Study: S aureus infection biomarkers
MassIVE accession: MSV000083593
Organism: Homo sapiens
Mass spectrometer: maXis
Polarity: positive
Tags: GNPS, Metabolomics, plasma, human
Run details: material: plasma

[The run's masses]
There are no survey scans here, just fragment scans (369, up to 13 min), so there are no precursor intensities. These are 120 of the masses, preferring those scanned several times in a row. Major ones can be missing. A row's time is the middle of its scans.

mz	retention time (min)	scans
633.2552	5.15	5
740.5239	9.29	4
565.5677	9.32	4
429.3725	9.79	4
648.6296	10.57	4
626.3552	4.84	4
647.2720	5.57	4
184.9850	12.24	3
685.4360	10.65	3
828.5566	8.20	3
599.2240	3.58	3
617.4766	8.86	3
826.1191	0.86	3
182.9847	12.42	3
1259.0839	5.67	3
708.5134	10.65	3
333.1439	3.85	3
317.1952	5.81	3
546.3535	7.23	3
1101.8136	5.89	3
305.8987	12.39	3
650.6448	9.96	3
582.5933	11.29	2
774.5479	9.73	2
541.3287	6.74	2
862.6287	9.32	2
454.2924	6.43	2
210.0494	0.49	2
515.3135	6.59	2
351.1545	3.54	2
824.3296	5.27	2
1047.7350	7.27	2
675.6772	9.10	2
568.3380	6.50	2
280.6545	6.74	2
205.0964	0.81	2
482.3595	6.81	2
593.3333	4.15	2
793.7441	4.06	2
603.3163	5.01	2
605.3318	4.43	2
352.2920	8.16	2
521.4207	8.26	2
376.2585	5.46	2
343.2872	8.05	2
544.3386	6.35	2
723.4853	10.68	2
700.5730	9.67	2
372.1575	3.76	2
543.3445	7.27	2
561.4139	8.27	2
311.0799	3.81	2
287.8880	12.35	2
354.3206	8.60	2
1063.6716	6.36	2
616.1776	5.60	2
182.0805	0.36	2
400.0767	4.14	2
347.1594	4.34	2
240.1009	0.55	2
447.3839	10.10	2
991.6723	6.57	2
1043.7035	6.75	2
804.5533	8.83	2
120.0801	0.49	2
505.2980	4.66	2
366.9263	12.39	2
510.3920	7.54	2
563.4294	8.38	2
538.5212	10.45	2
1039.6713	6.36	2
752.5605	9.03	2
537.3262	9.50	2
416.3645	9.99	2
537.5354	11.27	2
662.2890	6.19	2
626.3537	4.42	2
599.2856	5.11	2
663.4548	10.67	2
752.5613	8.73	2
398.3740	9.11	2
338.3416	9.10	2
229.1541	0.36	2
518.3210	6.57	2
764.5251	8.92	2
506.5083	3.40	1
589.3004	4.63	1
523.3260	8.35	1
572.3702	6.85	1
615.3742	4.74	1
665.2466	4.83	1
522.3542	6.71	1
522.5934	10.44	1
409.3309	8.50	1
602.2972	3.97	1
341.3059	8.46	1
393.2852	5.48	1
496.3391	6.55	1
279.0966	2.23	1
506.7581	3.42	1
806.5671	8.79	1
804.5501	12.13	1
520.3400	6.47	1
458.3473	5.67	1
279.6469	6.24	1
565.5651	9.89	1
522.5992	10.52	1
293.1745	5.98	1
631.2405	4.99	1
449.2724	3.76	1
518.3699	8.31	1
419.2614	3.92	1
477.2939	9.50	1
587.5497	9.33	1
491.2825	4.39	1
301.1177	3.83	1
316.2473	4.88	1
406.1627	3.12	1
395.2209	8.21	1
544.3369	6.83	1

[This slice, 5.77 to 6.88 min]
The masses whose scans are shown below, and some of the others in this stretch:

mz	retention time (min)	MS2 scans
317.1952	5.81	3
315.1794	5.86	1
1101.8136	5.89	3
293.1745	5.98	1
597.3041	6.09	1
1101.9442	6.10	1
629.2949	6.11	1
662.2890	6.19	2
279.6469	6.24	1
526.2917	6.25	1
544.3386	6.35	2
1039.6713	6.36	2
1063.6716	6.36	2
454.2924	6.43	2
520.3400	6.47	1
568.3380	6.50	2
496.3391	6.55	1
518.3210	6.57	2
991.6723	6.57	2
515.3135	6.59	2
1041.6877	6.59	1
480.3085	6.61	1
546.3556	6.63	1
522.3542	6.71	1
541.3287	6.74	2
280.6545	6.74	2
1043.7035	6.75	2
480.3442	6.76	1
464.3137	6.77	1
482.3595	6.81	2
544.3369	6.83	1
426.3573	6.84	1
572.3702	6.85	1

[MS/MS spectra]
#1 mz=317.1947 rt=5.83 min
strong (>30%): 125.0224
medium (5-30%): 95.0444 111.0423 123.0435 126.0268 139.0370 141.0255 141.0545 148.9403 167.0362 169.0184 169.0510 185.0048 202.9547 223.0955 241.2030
C16H29O6+; most likely C16H28O6 as [M+H]+. No structure assigned. This scan alone may not settle the call. (p = 0.91).
Annotated peaks:
  141.0545: C7H9O3+
  125.0224: C6H5O3+
  123.0435: C7H7O2+
  111.0423: C6H7O2+

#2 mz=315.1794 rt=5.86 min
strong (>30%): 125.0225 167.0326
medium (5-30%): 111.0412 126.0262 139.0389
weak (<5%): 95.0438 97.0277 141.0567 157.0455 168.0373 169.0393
Tentative composition C16H27O6+. (p = 0.59).
Annotated peaks:
  167.0326: C8H7O4+
  139.0389: C7H7O3+
  125.0225: C6H5O3+

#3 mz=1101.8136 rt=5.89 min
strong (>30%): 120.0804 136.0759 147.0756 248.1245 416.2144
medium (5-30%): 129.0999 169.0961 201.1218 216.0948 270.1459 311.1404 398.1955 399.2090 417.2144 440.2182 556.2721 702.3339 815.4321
Low-mass fragments fit 136.0759 C8H10NO+, 120.0804 C8H10N+. Possible markers: 136.0759 (tyrosine immonium), 120.0804 (phenylalanine immonium).

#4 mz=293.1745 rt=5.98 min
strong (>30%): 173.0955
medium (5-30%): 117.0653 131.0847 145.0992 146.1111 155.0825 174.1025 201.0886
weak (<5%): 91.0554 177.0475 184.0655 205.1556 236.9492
Ranked ion formulas (unconfirmed): C17H25O4+ 0.25. Low-mass fragments fit 131.0847 C10H11+.

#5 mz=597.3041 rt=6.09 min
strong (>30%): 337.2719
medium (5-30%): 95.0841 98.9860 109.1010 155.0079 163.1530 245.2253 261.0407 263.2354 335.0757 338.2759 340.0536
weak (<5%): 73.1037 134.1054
Tentatively the lipid LPI 18:2 (C27H49O12P, [M+H]+). This scan alone may not settle the call. (p = 0.58).
Annotated peaks:
  337.2719: C21H37O3+
  263.2354: C18H31O+
  245.2253: C18H29+
  109.1010: C8H13+
  95.0841: C7H11+

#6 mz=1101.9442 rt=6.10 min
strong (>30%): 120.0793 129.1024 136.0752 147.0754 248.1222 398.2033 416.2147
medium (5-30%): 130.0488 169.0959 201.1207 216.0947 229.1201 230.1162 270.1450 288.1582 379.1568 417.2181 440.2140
Low-mass fragments fit 147.0754 C5H11N2O3+, 130.0488 C5H8NO3+, 129.1024 C6H13N2O+.

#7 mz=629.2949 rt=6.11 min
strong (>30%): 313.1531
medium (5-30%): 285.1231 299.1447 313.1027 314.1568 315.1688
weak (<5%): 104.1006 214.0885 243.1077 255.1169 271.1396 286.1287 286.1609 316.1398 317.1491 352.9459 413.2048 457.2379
Tentative composition C35H41N4O7+. (p = 0.69). Likely class: Tetrapyrroles and derivatives.
Annotated peaks:
  317.1491: C17H21N2O4+
  315.1688: C18H23N2O3+
  313.1531: C18H21N2O3+
  313.1027: C13H17N2O7+
  285.1231: C16H17N2O3+
  271.1396: C11H19N4O4+

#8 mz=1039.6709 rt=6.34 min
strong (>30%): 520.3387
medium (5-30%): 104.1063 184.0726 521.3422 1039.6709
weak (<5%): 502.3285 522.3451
Tentative composition C52H101N2O14P2+. Some main peaks are unassigned, so the spectrum may be mixed.

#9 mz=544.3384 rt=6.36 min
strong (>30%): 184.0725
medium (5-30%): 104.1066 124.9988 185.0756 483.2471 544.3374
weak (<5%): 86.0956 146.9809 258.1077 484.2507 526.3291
Probably LPC 20:4, C28H50NO7P, as [M+H]+. (p = 0.88).
Annotated peaks:
  544.3374: C28H51NO7P+ precursor
  184.0725: C5H15NO4P+
  124.9988: C2H6O4P+
  104.1066: C5H14NO+

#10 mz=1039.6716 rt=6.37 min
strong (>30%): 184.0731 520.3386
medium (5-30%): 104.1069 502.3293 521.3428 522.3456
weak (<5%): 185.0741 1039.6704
Tentative composition C52H101N2O14P2+. Some main peaks are unassigned, so the spectrum may be mixed.

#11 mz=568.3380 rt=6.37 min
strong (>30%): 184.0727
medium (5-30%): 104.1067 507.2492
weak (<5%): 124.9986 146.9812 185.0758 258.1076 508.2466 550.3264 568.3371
Probably LPC 22:6, C30H50NO7P, as [M+H]+. (p = 0.83).
Annotated peaks:
  568.3371: C30H51NO7P+ precursor
  184.0727: C5H15NO4P+
  104.1067: C5H14NO+

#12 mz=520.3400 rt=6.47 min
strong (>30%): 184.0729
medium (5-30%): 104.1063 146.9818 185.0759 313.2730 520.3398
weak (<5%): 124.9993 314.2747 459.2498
Tentatively the lipid LPC 18:2 (C26H50NO7P, [M+H]+). (p = 0.54).
Annotated peaks:
  520.3398: C26H51NO7P+ precursor
  313.2730: C19H37O3+
  184.0729: C5H15NO4P+
  104.1063: C5H14NO+

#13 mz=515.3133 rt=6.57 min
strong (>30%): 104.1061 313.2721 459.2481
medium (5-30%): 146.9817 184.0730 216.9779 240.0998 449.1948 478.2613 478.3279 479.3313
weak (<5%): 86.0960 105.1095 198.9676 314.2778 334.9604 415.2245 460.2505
Precursor loses C4H8 to 459.2481. Low-mass fragments fit 104.1061 C5H14NO+. Possible markers: 104.1061 (choline).

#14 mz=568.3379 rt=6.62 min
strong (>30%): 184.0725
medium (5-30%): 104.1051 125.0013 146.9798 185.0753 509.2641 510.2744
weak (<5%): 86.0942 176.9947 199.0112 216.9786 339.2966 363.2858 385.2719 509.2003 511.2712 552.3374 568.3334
Probably LPC 22:6, C30H50NO7P, as [M+H]+. (p = 0.80).
Annotated peaks:
  568.3334: C30H51NO7P+ precursor
  509.2641: C27H42O7P+
  363.2858: C23H39O3+
  184.0725: C5H15NO4P+

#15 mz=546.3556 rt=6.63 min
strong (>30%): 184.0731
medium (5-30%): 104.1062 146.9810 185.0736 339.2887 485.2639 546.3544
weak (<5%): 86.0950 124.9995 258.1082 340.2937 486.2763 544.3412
Probably LPC 20:3, C28H52NO7P, as [M+H]+. (p = 0.72).
Annotated peaks:
  546.3544: C28H53NO7P+ precursor
  339.2887: C21H39O3+
  184.0731: C5H15NO4P+
  124.9995: C2H6O4P+
  104.1062: C5H14NO+

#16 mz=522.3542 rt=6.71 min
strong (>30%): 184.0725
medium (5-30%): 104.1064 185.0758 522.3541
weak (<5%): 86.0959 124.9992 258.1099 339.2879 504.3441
lysophosphatidylcholine; LPC 18:1; C26H52NO7P; [M+H]+. Double-bond position and branching are not determined.
Annotated peaks:
  522.3541: C26H53NO7P+ precursor
  184.0725: C5H15NO4P+
  124.9992: C2H6O4P+
  104.1064: C5H14NO+

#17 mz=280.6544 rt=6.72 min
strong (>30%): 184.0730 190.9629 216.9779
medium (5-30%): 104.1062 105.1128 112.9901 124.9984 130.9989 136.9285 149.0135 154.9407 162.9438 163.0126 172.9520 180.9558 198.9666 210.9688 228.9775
Unassigned.

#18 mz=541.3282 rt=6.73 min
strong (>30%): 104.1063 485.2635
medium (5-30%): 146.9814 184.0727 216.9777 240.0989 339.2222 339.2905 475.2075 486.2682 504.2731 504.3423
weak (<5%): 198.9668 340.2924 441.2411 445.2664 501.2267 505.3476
Precursor loses C4H8 to 485.2635. Low-mass fragments fit 104.1063 C5H14NO+. Possible markers: 104.1063 (choline).

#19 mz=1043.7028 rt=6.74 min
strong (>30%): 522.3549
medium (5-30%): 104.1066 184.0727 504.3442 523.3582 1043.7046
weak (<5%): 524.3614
Elutes with scan 16, and together they fit one molecule, C26H52NO7P, as [M+H]+ there and [2M+H]+ here. That would make the ion C52H105N2O14P2+.

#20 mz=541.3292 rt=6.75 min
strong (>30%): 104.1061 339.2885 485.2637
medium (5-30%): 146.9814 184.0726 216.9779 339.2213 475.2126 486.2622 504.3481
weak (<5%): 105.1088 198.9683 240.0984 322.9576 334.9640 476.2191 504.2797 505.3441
Precursor loses C4H8 to 485.2637. Low-mass fragments fit 104.1061 C5H14NO+. Possible markers: 104.1061 (choline).

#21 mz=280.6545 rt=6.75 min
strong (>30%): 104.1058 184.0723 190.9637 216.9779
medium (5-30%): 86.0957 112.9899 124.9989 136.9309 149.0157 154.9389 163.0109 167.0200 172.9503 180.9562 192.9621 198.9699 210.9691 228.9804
No confident match or formula.

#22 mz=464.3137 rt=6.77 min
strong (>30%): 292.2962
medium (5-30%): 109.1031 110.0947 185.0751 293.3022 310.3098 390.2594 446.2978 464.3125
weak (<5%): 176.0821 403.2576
Ion formula C23H47NO6P+; adduct and structure open.

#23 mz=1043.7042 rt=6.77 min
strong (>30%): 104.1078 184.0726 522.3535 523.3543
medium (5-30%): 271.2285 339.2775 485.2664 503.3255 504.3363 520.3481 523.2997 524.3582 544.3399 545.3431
Appears at about the same time as scan 16, and the two masses fit one molecule, C26H52NO7P, as [M+H]+ there and [2M+H]+ here. That would make the ion C52H105N2O14P2+.

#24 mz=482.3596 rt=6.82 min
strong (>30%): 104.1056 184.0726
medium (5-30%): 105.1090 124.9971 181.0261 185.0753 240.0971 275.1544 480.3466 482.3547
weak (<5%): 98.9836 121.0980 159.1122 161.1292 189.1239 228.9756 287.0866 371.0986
Probably LPC O-16:0, C24H52NO6P, as [M+H]+. (p = 0.74).
Annotated peaks:
  482.3547: C24H53NO6P+ precursor
  240.0971: C8H19NO5P+
  184.0726: C5H15NO4P+
  181.0261: C5H10O5P+
  104.1056: C5H14NO+

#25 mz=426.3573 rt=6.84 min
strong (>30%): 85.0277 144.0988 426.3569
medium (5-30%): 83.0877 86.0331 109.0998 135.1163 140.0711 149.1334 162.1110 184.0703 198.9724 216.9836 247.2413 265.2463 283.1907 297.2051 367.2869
Ion formula C25H48NO4+; adduct and structure open.

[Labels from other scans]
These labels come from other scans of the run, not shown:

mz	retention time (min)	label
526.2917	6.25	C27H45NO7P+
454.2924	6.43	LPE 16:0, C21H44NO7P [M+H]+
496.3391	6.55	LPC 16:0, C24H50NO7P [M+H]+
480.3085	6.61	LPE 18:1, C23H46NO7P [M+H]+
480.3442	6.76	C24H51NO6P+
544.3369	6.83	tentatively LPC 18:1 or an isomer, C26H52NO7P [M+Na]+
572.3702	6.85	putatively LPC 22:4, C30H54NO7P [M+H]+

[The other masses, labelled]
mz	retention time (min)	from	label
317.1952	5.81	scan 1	probably C16H28O6 [M+H]+
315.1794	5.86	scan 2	tentatively C16H27O6+
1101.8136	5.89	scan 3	unassigned
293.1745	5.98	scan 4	unassigned
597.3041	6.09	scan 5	tentatively LPI 18:2, C27H49O12P [M+H]+
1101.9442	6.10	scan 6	unassigned
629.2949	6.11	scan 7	tentatively C35H41N4O7+
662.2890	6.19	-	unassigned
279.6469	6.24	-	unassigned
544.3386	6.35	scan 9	likely LPC 20:4, C28H50NO7P [M+H]+
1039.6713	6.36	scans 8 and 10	tentatively C52H101N2O14P2+ (the spectrum may be mixed)
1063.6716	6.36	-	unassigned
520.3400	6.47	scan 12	tentatively LPC 18:2, C26H50NO7P [M+H]+
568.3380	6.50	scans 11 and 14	likely LPC 22:6, C30H50NO7P [M+H]+
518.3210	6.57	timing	probably [M+Na]+ of the molecule that gives 496.3391 (LPC 16:0)
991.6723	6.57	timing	probably [2M+H]+ of the molecule that gives 496.3391 (LPC 16:0)
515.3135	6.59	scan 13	unassigned
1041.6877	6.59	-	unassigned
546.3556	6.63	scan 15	likely LPC 20:3, C28H52NO7P [M+H]+
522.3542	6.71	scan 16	LPC 18:1, C26H52NO7P [M+H]+
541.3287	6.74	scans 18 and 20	unassigned
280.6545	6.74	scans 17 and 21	unassigned
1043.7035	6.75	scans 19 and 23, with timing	probably [2M+H]+ of the molecule that gives 522.3542 (LPC 18:1)
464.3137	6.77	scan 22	probably C23H47NO6P+
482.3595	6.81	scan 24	likely LPC O-16:0, C24H52NO6P [M+H]+
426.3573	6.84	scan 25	probably C25H48NO4+

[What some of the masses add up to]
- At 6.55 min, 3 masses probably come from one molecule, LPC 16:0 (C24H50NO7P): 496.3391 [M+H]+, 518.3210 [M+Na]+ and 991.6723 [2M+H]+.
- At 6.71 min, 2 masses probably come from one molecule, LPC 18:1 (C26H52NO7P): 522.3542 [M+H]+ and 1043.7035 [2M+H]+.